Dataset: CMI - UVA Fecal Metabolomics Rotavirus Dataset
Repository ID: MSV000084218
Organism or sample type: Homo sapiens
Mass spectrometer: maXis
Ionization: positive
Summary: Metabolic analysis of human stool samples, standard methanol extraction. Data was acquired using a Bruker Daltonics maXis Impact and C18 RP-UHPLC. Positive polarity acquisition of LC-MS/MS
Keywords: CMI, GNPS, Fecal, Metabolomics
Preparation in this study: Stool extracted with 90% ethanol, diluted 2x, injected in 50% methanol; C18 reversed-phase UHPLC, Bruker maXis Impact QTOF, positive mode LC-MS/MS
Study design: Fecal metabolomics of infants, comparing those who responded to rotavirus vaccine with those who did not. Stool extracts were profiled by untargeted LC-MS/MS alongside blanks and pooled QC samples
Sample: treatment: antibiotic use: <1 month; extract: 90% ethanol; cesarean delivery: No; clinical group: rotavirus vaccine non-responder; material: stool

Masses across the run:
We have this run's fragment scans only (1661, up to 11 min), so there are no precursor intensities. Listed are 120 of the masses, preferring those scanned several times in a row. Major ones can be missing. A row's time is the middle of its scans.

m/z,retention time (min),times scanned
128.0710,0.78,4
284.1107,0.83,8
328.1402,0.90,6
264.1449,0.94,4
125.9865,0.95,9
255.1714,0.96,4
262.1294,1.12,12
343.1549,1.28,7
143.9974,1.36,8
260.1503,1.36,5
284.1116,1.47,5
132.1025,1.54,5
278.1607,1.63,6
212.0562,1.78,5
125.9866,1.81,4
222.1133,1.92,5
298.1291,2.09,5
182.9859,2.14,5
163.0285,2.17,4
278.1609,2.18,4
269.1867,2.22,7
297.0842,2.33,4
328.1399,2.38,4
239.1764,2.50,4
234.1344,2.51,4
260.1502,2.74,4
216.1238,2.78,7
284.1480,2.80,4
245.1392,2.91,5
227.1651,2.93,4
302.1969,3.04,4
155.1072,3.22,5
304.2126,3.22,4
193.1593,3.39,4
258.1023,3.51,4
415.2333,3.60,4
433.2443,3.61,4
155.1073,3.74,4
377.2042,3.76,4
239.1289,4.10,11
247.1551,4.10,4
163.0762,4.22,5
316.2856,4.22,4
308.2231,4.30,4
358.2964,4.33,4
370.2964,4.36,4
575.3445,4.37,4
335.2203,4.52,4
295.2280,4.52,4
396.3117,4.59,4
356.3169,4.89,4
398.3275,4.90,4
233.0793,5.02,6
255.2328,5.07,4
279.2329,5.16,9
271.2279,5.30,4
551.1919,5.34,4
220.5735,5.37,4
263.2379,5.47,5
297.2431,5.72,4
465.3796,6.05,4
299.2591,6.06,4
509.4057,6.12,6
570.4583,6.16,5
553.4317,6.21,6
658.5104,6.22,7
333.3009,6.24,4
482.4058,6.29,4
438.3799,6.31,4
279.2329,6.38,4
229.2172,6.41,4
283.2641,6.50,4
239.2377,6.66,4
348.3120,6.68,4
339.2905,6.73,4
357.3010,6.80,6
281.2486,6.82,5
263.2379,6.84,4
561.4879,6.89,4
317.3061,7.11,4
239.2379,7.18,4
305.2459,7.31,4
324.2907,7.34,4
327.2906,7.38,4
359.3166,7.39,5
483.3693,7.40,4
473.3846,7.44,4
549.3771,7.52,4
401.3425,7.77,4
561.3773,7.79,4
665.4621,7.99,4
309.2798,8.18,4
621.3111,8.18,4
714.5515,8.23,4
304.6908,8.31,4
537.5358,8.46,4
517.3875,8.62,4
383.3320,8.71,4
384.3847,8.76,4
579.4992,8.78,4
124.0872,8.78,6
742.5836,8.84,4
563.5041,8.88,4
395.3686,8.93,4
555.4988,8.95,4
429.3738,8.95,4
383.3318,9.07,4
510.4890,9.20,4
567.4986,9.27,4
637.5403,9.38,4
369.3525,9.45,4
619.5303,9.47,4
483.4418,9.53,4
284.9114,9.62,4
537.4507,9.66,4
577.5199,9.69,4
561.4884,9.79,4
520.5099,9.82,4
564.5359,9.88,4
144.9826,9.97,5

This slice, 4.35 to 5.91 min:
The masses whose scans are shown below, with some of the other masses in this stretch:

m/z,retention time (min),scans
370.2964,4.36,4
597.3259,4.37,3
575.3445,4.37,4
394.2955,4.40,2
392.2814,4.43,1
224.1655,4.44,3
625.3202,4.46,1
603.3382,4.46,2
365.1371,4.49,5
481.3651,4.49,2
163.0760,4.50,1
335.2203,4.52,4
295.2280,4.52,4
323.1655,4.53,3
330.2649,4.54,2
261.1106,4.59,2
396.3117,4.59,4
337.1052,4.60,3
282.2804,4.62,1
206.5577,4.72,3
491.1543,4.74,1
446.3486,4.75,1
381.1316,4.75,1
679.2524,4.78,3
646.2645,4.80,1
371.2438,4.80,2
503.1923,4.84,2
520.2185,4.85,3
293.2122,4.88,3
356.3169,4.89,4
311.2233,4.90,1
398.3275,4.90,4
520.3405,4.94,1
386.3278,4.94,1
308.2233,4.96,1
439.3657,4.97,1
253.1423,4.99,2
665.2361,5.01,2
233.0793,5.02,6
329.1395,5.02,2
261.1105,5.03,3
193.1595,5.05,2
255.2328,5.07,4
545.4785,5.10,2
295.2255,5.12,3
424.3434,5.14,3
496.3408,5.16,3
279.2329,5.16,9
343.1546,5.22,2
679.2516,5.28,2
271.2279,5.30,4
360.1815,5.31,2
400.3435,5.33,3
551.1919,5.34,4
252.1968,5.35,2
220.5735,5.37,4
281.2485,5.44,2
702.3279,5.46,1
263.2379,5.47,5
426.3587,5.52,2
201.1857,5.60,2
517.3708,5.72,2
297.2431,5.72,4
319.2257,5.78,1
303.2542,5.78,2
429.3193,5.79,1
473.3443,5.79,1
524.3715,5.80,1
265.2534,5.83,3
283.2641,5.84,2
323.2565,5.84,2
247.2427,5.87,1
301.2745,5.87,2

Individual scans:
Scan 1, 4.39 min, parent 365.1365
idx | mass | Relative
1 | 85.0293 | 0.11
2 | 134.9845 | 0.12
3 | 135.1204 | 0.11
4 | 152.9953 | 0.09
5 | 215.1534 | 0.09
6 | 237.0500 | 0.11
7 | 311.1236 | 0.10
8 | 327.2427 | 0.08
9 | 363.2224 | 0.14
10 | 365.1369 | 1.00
Ion formula probably C20H22NaO5+. A better scan would help confirm this.

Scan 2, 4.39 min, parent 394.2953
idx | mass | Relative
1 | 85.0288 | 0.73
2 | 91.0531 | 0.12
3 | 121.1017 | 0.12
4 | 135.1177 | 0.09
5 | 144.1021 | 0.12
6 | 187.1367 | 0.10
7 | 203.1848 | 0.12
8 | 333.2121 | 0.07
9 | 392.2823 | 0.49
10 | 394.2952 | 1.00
Ion formula probably C23H40NO4+. Estimated probability 0.80.
Peaks:
m/z 394.2952 precursor
m/z 187.1367 C13H17N+•
m/z 144.1021 C7H14NO2+
m/z 135.1177 C10H15+
m/z 121.1017 C9H13+
m/z 85.0288 C4H5O2+

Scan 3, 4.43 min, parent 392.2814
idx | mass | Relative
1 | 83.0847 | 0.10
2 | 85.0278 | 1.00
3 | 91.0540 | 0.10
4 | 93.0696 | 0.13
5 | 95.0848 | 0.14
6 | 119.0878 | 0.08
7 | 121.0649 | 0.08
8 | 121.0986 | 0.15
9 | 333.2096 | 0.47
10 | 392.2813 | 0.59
Ion formula probably C23H38NO4+. Estimated probability 0.83.
Peaks:
m/z 392.2813 precursor
m/z 121.0649 C8H9O+
m/z 95.0848 C7H11+
m/z 93.0696 C7H9+
m/z 91.0540 C7H7+
m/z 85.0278 C4H5O2+
m/z 83.0847 C6H11+

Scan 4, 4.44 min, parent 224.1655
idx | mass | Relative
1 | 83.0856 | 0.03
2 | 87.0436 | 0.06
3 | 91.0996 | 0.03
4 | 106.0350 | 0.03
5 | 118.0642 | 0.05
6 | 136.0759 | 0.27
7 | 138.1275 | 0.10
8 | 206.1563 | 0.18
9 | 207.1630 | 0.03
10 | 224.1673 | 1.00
Small ions: 138.1275 C9H16N+, 136.0759 C8H10NO+, 87.0436 C4H7O2+, 83.0856 C6H11+. Often a marker: 136.0759 (tyrosine immonium); isomers are possible. No confident formula. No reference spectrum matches.

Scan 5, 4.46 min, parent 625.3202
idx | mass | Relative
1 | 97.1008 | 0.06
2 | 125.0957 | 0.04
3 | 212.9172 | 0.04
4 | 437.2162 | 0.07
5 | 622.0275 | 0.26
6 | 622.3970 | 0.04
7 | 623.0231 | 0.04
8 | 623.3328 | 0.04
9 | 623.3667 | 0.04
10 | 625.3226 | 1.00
Ion formula probably C30H50NaO12+. A better scan would help confirm this.

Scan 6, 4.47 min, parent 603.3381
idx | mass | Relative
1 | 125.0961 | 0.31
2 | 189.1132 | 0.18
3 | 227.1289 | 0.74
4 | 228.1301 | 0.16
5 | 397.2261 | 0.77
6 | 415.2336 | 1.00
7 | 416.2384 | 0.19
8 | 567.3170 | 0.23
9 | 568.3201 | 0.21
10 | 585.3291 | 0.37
Ion formula probably C30H51O12+.
Peaks:
m/z 585.3291 C30H49O11+ (H2O lost)
m/z 567.3170 C30H47O10+ (2 H2O lost)
m/z 415.2336 C21H35O8+
m/z 227.1289 C12H19O4+
m/z 189.1132 C9H17O4+
m/z 125.0961 C8H13O+

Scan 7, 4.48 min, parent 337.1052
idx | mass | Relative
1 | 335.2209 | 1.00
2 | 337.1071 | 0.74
Ion formula probably C18H18NaO5+. Another ion of the same compound would help confirm this.

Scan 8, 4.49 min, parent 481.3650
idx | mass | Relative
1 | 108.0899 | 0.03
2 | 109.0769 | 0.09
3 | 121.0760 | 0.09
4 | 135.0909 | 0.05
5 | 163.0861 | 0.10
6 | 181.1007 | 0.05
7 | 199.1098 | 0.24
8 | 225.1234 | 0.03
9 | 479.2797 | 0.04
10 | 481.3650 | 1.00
Small ions: 121.0760 C7H9N2+, 109.0769 C6H9N2+. No confident formula. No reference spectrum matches.

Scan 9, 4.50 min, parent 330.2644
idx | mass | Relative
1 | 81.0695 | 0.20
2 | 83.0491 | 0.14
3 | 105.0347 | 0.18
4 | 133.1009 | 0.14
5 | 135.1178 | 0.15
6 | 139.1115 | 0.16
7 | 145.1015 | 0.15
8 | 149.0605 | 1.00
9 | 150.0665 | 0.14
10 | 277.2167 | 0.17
Ion formula probably C18H36NO4+. Estimated probability 0.86.
Peaks:
m/z 277.2167 C18H29O2+ (2 H2O + NH3 lost)
m/z 149.0605 C9H9O2+
m/z 145.1015 C11H13+
m/z 139.1115 C9H15O+
m/z 135.1178 C10H15+
m/z 133.1009 C10H13+
m/z 83.0491 C5H7O+
m/z 81.0695 C6H9+

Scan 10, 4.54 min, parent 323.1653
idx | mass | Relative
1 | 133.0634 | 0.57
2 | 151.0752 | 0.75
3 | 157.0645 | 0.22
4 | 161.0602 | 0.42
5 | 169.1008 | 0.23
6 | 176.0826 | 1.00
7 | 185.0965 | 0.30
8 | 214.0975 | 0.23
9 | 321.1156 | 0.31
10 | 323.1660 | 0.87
Ion formula probably C21H23O3+.

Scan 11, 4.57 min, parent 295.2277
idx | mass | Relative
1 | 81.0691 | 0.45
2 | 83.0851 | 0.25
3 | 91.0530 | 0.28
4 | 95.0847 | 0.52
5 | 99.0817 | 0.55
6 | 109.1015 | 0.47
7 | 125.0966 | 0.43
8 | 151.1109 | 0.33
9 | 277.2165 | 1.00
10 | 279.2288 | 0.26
The ion is C18H31O3+.

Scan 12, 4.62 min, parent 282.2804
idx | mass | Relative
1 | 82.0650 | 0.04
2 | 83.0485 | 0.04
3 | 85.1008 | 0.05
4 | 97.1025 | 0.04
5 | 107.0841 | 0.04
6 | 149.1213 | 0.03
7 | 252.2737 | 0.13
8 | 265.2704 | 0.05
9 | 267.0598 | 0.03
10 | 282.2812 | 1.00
Ion formula probably C18H36NO+.

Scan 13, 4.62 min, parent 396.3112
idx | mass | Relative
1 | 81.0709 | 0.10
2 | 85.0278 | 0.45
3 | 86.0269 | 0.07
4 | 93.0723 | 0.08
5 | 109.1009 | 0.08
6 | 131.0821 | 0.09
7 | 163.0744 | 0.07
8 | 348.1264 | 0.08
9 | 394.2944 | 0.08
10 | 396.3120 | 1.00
The ion is C23H42NO4+.

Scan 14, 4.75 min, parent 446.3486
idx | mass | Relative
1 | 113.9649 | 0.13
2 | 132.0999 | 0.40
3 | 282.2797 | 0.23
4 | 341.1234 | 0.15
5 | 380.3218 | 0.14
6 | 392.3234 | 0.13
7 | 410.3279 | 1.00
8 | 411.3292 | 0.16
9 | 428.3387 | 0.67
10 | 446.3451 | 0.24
The ion is C24H48NO6+. Estimated probability 0.91.
Peaks:
m/z 446.3451 precursor
m/z 428.3387 C24H46NO5+ (H2O lost)
m/z 410.3279 C24H44NO4+ (2 H2O lost)
m/z 282.2797 C18H36NO+

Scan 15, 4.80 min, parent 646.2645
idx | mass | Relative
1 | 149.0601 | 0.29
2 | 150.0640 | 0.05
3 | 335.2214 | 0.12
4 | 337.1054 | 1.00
Ion formula probably C36H40NO10+. Another ion of the same compound would help confirm this.

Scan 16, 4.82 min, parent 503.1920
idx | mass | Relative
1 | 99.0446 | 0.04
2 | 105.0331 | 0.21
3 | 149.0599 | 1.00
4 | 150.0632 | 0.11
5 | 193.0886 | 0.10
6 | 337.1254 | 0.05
Ion C26H31O10+, likely [M+H]+ of C26H30O10; structure open. Estimated probability 0.98.
Peaks:
m/z 149.0599 C9H9O2+
m/z 105.0331 C7H5O+
m/z 99.0446 C5H7O2+
Candidates for C26H30O10 [M+H]+, with the chance of each:
O=C(CCC(=O)OCCOCCOC(=O)c1ccccc1)OCCOCCOC(=O)c1ccccc1 (in silico) (22%)
not listed (78%)

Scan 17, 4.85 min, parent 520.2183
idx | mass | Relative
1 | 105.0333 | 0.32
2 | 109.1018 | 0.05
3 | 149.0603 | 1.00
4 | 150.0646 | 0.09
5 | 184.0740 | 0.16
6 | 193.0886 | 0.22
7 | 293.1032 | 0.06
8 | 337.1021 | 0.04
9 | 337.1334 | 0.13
Comes out with scan 16, and the two masses fit one molecule, C26H30O10, as [M+H]+ there and [M+NH4]+ here. That would make the ion C26H34NO10+.
Peaks:
m/z 293.1032 C15H17O6+
m/z 193.0886 C14H11N+•
m/z 149.0603 C9H9O2+
m/z 109.1018 C8H13+
m/z 105.0333 C7H5O+

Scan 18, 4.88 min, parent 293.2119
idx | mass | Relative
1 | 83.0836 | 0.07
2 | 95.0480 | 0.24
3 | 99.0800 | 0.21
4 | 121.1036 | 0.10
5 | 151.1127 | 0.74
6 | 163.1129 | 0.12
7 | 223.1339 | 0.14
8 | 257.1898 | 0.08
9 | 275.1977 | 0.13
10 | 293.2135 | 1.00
Neutral losses: 2 H2O to 257.1898. Small ions: 151.1127 C10H15O+. No confident formula. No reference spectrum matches.

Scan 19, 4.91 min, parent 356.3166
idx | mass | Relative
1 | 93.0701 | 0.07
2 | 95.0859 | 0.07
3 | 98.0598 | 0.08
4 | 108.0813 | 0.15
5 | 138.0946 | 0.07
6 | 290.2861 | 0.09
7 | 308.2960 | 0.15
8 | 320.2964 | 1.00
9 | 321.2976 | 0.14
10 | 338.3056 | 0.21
Tentatively the lipid Cer 21:1;O2 (C21H41NO3, [M+H]+). Estimated probability 0.54.
Peaks:
m/z 338.3056 C21H40NO2+ (H2O lost)
m/z 320.2964 C21H38NO+ (2 H2O lost)
m/z 308.2960 C20H38NO+ (CH4O2 lost)
m/z 108.0813 C7H10N+
m/z 98.0598 C5H8NO+
m/z 95.0859 C7H11+
m/z 93.0701 C7H9+

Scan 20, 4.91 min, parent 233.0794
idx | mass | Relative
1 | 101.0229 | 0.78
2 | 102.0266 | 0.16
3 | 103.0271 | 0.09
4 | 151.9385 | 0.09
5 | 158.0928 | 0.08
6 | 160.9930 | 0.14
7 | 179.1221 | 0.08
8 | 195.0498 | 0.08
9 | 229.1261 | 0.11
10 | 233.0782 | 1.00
Ion formula probably C11H14NaO4+. A better scan would help confirm this.

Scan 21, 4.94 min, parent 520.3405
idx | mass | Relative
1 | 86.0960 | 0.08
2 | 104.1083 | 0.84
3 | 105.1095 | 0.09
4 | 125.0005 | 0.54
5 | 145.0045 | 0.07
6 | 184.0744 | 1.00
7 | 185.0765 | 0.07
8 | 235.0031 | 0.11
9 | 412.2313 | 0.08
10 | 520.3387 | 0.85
Lipid: LPC 18:2 (C26H50NO7P, [M+H]+).
Peaks:
m/z 520.3387 precursor
m/z 184.0744 C5H15NO4P+
m/z 145.0045 C5H6O3P+
m/z 125.0005 C2H6O4P+
m/z 86.0960 C5H12N+

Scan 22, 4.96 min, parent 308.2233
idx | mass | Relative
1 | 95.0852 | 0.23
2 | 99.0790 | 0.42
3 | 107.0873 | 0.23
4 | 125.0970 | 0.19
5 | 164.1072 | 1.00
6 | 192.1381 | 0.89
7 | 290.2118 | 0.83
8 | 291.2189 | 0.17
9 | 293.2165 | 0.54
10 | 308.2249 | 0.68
Neutral losses: H2O to 290.2118. Tentative formulas, best first: C18H30NO3+, score 0.94. The first would be C18H29NO3 as [M+H]+. If C18H30NO3+: peaks explained: 290.2118 C18H28NO2+, 192.1381 C12H18NO+, 164.1072 C10H14NO+, 125.0970 C8H13O+, 95.0852 C7H11+. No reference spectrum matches.

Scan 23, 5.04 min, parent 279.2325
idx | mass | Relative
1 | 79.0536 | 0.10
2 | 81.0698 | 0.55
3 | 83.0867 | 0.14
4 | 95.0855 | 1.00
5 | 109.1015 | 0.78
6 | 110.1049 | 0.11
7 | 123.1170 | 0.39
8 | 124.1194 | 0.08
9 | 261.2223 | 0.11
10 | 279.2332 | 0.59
The ion is C18H31O2+. Estimated probability 1.00.
Peaks:
m/z 279.2332 precursor
m/z 261.2223 C18H29O+ (H2O lost)
m/z 123.1170 C9H15+
m/z 109.1015 C8H13+
m/z 95.0855 C7H11+
m/z 81.0698 C6H9+
m/z 79.0536 C6H7+

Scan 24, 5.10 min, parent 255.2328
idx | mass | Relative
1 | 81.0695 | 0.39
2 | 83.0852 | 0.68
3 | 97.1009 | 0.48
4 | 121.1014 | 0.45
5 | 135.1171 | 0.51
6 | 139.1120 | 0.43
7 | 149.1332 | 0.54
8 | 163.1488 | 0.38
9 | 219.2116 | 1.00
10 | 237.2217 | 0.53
The ion is C16H31O2+. Estimated probability 1.00.
Peaks:
m/z 237.2217 C16H29O+ (H2O lost)
m/z 219.2116 C16H27+ (2 H2O lost)
m/z 139.1120 C9H15O+
m/z 135.1171 C10H15+
m/z 121.1014 C9H13+
m/z 97.1009 C7H13+
m/z 83.0852 C6H11+
m/z 81.0695 C6H9+

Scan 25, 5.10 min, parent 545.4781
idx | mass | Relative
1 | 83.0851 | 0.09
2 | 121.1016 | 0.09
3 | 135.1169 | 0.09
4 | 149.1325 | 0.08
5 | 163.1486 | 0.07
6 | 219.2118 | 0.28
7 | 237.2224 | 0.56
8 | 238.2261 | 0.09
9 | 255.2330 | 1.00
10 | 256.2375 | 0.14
The ion is C32H65O6+. Estimated probability 0.99.
Peaks:
m/z 255.2330 C16H31O2+
m/z 237.2224 C16H29O+
m/z 219.2118 C16H27+
m/z 163.1486 C12H19+
m/z 149.1325 C11H17+
m/z 135.1169 C10H15+
m/z 121.1016 C9H13+
m/z 83.0851 C6H11+

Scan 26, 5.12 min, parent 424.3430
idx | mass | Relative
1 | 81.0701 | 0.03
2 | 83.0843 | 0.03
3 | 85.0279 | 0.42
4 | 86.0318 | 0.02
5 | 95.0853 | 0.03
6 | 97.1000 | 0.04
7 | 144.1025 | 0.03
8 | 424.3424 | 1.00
The ion is C25H46NO4+. A better scan would help confirm this. Estimated probability 0.97.
Peaks:
m/z 424.3424 precursor
m/z 144.1025 C7H14NO2+
m/z 95.0853 C7H11+
m/z 85.0279 C4H5O2+
m/z 81.0701 C6H9+

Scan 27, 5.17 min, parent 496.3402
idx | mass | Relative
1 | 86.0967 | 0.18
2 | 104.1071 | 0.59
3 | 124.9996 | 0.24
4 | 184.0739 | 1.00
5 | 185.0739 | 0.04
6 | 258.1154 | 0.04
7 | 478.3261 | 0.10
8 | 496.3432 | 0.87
[M+H]+ of LPC 16:0, C24H50NO7P (rule-based lipid annotation).
Peaks:
m/z 184.0739 C5H15NO4P+
m/z 124.9996 C2H6O4P+
m/z 104.1071 C5H14NO+
m/z 86.0967 C5H12N+

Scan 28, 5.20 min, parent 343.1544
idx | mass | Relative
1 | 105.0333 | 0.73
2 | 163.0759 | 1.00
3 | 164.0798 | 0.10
[M+H]+ of C20H22O5; probably Di(propylene glycol) dibenzoate, CC(COCC(C)OC(=O)c1ccccc1)OC(=O)c1ccccc1 or a near isomer. Estimated probability 0.84.
Peaks:
m/z 163.0759 C10H11O2+
m/z 105.0333 C7H5O+
Candidates for C20H22O5 [M+H]+, with the chance of each:
Di(propylene glycol) dibenzoate, CC(COCC(C)OC(=O)c1ccccc1)OC(=O)c1ccccc1 (31%)
2-(2-benzoyloxypropoxy)propyl benzoate, CC(COC(=O)c1ccccc1)OCC(C)OC(=O)c1ccccc1 (11%)
3-(3-benzoyloxypropoxy)propyl benzoate, O=C(OCCCOCCCOC(=O)c1ccccc1)c1ccccc1 (10%)
2-(1-benzoyloxypropan-2-yloxy)propyl benzoate, CC(COC(=O)c1ccccc1)OC(C)COC(=O)c1ccccc1 (9%)
not listed (39%)

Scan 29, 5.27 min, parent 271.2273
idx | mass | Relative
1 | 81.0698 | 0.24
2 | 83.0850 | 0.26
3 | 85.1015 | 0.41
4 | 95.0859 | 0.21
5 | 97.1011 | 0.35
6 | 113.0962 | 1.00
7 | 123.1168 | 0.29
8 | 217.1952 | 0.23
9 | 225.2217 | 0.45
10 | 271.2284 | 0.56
The ion is C16H31O3+. Estimated probability 1.00.
Peaks:
m/z 271.2284 precursor
m/z 225.2217 C15H29O+ (CH2O2 lost)
m/z 217.1952 C16H25+ (3 H2O lost)
m/z 123.1168 C9H15+
m/z 113.0962 C7H13O+
m/z 97.1011 C7H13+
m/z 95.0859 C7H11+
m/z 85.1015 C6H13+
m/z 83.0850 C6H11+
m/z 81.0698 C6H9+

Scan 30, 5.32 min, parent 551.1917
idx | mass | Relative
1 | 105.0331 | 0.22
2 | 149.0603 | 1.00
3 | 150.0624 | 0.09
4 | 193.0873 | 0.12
The ion is C30H31O10+. Estimated probability 0.99. Likely class: Benzene and substituted derivatives.
Peaks:
m/z 149.0603 C9H9O2+
m/z 105.0331 C7H5O+

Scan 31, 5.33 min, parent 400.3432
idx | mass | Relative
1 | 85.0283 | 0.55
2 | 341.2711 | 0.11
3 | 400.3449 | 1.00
The ion is C23H46NO4+. Estimated probability 0.98. Likely class: Fatty Acyls. A better scan would help confirm this.
Peaks:
m/z 400.3449 precursor
m/z 85.0283 C4H5O2+

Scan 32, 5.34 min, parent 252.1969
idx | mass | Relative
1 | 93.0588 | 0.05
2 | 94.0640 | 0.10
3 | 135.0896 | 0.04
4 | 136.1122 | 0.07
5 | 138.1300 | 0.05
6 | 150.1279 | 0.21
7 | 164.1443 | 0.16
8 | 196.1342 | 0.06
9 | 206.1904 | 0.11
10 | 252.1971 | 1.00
The ion is C15H26NO2+. A better scan would help confirm this. Estimated probability 0.96.
Peaks:
m/z 252.1971 precursor
m/z 206.1904 C14H24N+ (CH2O2 lost)
m/z 196.1342 C11H18NO2+ (C4H8 lost)
m/z 164.1443 C11H18N+ (C4H8O2 lost)
m/z 150.1279 C10H16N+
m/z 136.1122 C9H14N+

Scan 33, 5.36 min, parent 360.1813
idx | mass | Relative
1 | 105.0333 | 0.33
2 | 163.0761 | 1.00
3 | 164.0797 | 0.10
[M+NH4]+ of C20H22O5; probably Di(propylene glycol) dibenzoate, CC(COCC(C)OC(=O)c1ccccc1)OC(=O)c1ccccc1 or a near isomer. Estimated probability 0.83. Likely class: Benzene and substituted derivatives.
Peaks:
m/z 163.0761 C10H11O2+
m/z 105.0333 C7H5O+
Candidates for C20H22O5 [M+NH4]+, with the chance of each:
Di(propylene glycol) dibenzoate, CC(COCC(C)OC(=O)c1ccccc1)OC(=O)c1ccccc1 (31%)
2-(2-benzoyloxypropoxy)propyl benzoate, CC(COC(=O)c1ccccc1)OCC(C)OC(=O)c1ccccc1 (14%)
2-(1-benzoyloxypropan-2-yloxy)propyl benzoate, CC(COC(=O)c1ccccc1)OC(C)COC(=O)c1ccccc1 (6%)
3-(3-benzoyloxypropoxy)propyl benzoate, O=C(OCCCOCCCOC(=O)c1ccccc1)c1ccccc1 (4%)
not listed (45%)

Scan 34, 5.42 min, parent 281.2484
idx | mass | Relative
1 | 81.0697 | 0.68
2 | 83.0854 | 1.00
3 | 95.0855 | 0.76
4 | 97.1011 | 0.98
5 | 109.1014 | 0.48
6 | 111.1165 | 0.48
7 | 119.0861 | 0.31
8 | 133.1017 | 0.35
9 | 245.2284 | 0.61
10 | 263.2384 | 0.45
The ion is C18H33O2+. Estimated probability 1.00.
Peaks:
m/z 263.2384 C18H31O+ (H2O lost)
m/z 133.1017 C10H13+
m/z 119.0861 C9H11+
m/z 111.1165 C8H15+
m/z 109.1014 C8H13+
m/z 97.1011 C7H13+
m/z 95.0855 C7H11+
m/z 83.0854 C6H11+
m/z 81.0697 C6H9+

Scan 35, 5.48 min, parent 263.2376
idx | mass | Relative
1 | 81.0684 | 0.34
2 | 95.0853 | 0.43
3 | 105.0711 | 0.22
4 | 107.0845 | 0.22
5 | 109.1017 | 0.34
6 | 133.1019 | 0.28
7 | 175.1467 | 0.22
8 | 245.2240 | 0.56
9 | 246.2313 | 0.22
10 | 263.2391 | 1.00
Small ions: 133.1019 C10H13+, 109.1017 C8H13+, 95.0853 C7H11+. No confident formula. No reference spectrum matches.

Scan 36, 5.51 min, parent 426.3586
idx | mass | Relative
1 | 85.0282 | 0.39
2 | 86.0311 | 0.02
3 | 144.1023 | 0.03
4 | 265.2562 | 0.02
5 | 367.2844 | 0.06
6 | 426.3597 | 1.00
Lipid CAR 18:1 (C25H47NO4, [M+H]+), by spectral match.
Peaks:
m/z 426.3597 precursor
m/z 367.2844 C22H39O4+ (C3H9N lost)
m/z 144.1023 C7H14NO2+
m/z 85.0282 C4H5O2+

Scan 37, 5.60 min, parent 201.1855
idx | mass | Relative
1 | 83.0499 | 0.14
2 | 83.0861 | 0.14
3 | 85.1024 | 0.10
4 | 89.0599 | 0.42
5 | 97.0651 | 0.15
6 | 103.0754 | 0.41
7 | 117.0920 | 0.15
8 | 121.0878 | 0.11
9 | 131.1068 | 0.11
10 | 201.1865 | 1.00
The ion is C12H25O2+. Estimated probability 1.00. Likely class: Fatty Acyls.
Peaks:
m/z 201.1865 precursor
m/z 131.1068 C7H15O2+ (C5H10 lost)
m/z 117.0920 C6H13O2+ (C6H12 lost)
m/z 103.0754 C5H11O2+ (C7H14 lost)
m/z 97.0651 C6H9O+
m/z 83.0861 C6H11+
m/z 83.0499 C5H7O+

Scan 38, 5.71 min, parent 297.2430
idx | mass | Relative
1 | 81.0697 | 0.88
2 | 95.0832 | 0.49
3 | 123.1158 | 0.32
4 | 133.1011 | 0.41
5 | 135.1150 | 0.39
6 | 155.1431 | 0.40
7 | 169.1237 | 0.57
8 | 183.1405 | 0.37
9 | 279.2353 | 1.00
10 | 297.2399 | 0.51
Small ions: 155.1431 C10H19O+, 81.0697 C6H9+. No confident formula. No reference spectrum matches.

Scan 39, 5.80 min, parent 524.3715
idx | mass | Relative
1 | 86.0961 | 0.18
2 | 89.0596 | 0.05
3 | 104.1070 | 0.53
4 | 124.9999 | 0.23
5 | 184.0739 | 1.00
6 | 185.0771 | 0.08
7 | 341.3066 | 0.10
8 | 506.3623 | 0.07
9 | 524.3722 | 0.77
LPC 18:0, C26H54NO7P, [M+H]+; lysophosphatidylcholine by its class-specific fragments.
Peaks:
m/z 524.3722 precursor
m/z 506.3623 C26H53NO6P+ (H2O lost)
m/z 341.3066 C21H41O3+
m/z 184.0739 C5H15NO4P+
m/z 124.9999 C2H6O4P+
m/z 104.1070 C5H14NO+
m/z 86.0961 C5H12N+

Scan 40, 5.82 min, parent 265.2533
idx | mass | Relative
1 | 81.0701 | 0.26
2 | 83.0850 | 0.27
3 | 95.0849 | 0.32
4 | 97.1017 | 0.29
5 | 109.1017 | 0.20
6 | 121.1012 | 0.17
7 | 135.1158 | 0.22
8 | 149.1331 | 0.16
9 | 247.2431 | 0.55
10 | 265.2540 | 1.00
The ion is C18H33O+. Estimated probability 1.00.
Peaks:
m/z 265.2540 precursor
m/z 247.2431 C18H31+ (H2O lost)
m/z 149.1331 C11H17+
m/z 121.1012 C9H13+
m/z 109.1017 C8H13+
m/z 97.1017 C7H13+
m/z 95.0849 C7H11+
m/z 83.0850 C6H11+
m/z 81.0701 C6H9+

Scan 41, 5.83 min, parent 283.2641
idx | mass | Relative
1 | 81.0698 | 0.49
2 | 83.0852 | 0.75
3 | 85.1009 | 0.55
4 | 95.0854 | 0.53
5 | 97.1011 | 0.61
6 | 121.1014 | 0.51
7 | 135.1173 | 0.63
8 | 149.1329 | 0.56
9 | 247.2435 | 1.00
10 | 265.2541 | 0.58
The ion is C18H35O2+. Estimated probability 1.00.
Peaks:
m/z 265.2541 C18H33O+ (H2O lost)
m/z 247.2435 C18H31+ (2 H2O lost)
m/z 149.1329 C11H17+
m/z 135.1173 C10H15+
m/z 121.1014 C9H13+
m/z 97.1011 C7H13+
m/z 95.0854 C7H11+
m/z 85.1009 C6H13+
m/z 83.0852 C6H11+
m/z 81.0698 C6H9+

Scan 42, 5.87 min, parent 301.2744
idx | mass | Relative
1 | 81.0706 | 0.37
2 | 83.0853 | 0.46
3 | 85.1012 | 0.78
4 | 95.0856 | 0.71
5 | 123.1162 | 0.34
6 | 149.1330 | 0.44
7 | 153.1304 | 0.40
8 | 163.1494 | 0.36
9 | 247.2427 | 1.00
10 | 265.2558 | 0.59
Ion C18H37O3+, likely [M+H]+ of C18H36O3; structure open. Estimated probability 0.96.
Peaks:
m/z 247.2427 C18H31+ (3 H2O lost)
m/z 149.1330 C11H17+
m/z 123.1162 C9H15+
m/z 95.0856 C7H11+
m/z 85.1012 C6H13+
m/z 83.0853 C6H11+
m/z 81.0706 C6H9+

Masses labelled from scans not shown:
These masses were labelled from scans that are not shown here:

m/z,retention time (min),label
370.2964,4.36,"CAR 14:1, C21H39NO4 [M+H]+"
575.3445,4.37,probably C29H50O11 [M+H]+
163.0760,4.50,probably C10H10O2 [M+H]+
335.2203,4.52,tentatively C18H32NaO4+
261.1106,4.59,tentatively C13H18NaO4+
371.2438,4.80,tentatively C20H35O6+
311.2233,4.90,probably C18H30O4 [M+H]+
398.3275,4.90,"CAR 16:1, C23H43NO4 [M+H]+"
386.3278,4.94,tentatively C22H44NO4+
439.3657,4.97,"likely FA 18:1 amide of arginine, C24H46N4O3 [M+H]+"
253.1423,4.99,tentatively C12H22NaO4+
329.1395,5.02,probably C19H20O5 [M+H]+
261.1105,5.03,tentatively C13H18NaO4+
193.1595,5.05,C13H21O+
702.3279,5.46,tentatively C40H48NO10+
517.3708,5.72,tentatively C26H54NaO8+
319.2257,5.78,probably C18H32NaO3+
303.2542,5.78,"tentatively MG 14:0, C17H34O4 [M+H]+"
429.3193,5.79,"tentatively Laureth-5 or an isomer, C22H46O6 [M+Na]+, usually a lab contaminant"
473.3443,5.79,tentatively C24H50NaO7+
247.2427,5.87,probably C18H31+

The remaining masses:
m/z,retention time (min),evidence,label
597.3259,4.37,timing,probably [M+Na]+ of the molecule that gives 575.3445 (C29H50O11)
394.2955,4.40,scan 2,tentatively C23H40NO4+
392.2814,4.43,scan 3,tentatively C23H38NO4+
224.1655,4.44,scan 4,unlabelled
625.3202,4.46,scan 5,tentatively C30H50NaO12+
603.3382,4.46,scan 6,tentatively C30H51O12+
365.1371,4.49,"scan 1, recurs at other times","tentatively C20H22NaO5+ (perhaps background, or a peak's tail)"
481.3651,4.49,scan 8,unlabelled
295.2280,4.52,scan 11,probably C18H31O3+
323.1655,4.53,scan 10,tentatively C21H23O3+
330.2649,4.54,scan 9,tentatively C18H36NO4+
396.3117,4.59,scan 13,probably C23H42NO4+
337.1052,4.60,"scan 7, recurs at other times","tentatively C18H18NaO5+ (perhaps background, or a peak's tail)"
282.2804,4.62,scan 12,tentatively C18H36NO+
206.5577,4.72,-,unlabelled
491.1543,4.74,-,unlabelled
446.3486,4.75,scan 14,C24H48NO6+
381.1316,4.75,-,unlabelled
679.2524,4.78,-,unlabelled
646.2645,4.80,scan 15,tentatively C36H40NO10+
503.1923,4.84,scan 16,probably C26H30O10 [M+H]+
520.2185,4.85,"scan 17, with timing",probably [M+NH4]+ of the molecule that gives 503.1923 (C26H30O10)
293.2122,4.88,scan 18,unlabelled
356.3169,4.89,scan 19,"tentatively Cer 21:1;O2, C21H41NO3 [M+H]+"
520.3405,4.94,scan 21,"LPC 18:2, C26H50NO7P [M+H]+"
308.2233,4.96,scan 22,unlabelled
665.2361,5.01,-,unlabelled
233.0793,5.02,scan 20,tentatively C11H14NaO4+
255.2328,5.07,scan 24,C16H31O2+
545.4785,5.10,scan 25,C32H65O6+
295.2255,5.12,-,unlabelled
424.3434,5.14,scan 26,probably C25H46NO4+
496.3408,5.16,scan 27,"LPC 16:0, C24H50NO7P [M+H]+"
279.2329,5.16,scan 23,C18H31O2+
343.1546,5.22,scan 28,"likely Di(propylene glycol) dibenzoate or an isomer, C20H22O5 [M+H]+, usually a lab contaminant"
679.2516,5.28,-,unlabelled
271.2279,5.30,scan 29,C16H31O3+
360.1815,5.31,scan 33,"likely Di(propylene glycol) dibenzoate or an isomer, C20H22O5 [M+NH4]+, usually a lab contaminant"
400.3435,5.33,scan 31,probably C23H46NO4+
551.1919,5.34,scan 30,C30H31O10+
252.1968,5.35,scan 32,probably C15H26NO2+
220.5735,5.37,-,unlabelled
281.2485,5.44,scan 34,C18H33O2+
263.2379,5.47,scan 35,unlabelled
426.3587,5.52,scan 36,"putatively CAR 18:1, C25H47NO4 [M+H]+"
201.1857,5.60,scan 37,C12H25O2+
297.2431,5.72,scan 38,unlabelled
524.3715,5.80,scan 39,"LPC 18:0, C26H54NO7P [M+H]+"
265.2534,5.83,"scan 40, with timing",probably [M+H-2H2O]+ of the molecule that gives 301.2745 (C18H36O3)
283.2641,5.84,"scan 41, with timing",probably [M+H-H2O]+ of the molecule that gives 301.2745 (C18H36O3)
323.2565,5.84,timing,probably [M+Na]+ of the molecule that gives 301.2745 (C18H36O3)
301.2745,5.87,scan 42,probably C18H36O3 [M+H]+

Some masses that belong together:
- At 4.37 min, 2 masses probably come from one molecule, C29H50O11: 575.3445 [M+H]+ and 597.3259 [M+Na]+.
- At 4.84 min, 2 masses probably come from one molecule, C26H30O10: 503.1923 [M+H]+ and 520.2185 [M+NH4]+.
- At 5.87 min, 4 masses probably come from one molecule, C18H36O3: 301.2745 [M+H]+, 323.2565 [M+Na]+, 283.2641 [M+H-H2O]+ and 265.2534 [M+H-2H2O]+.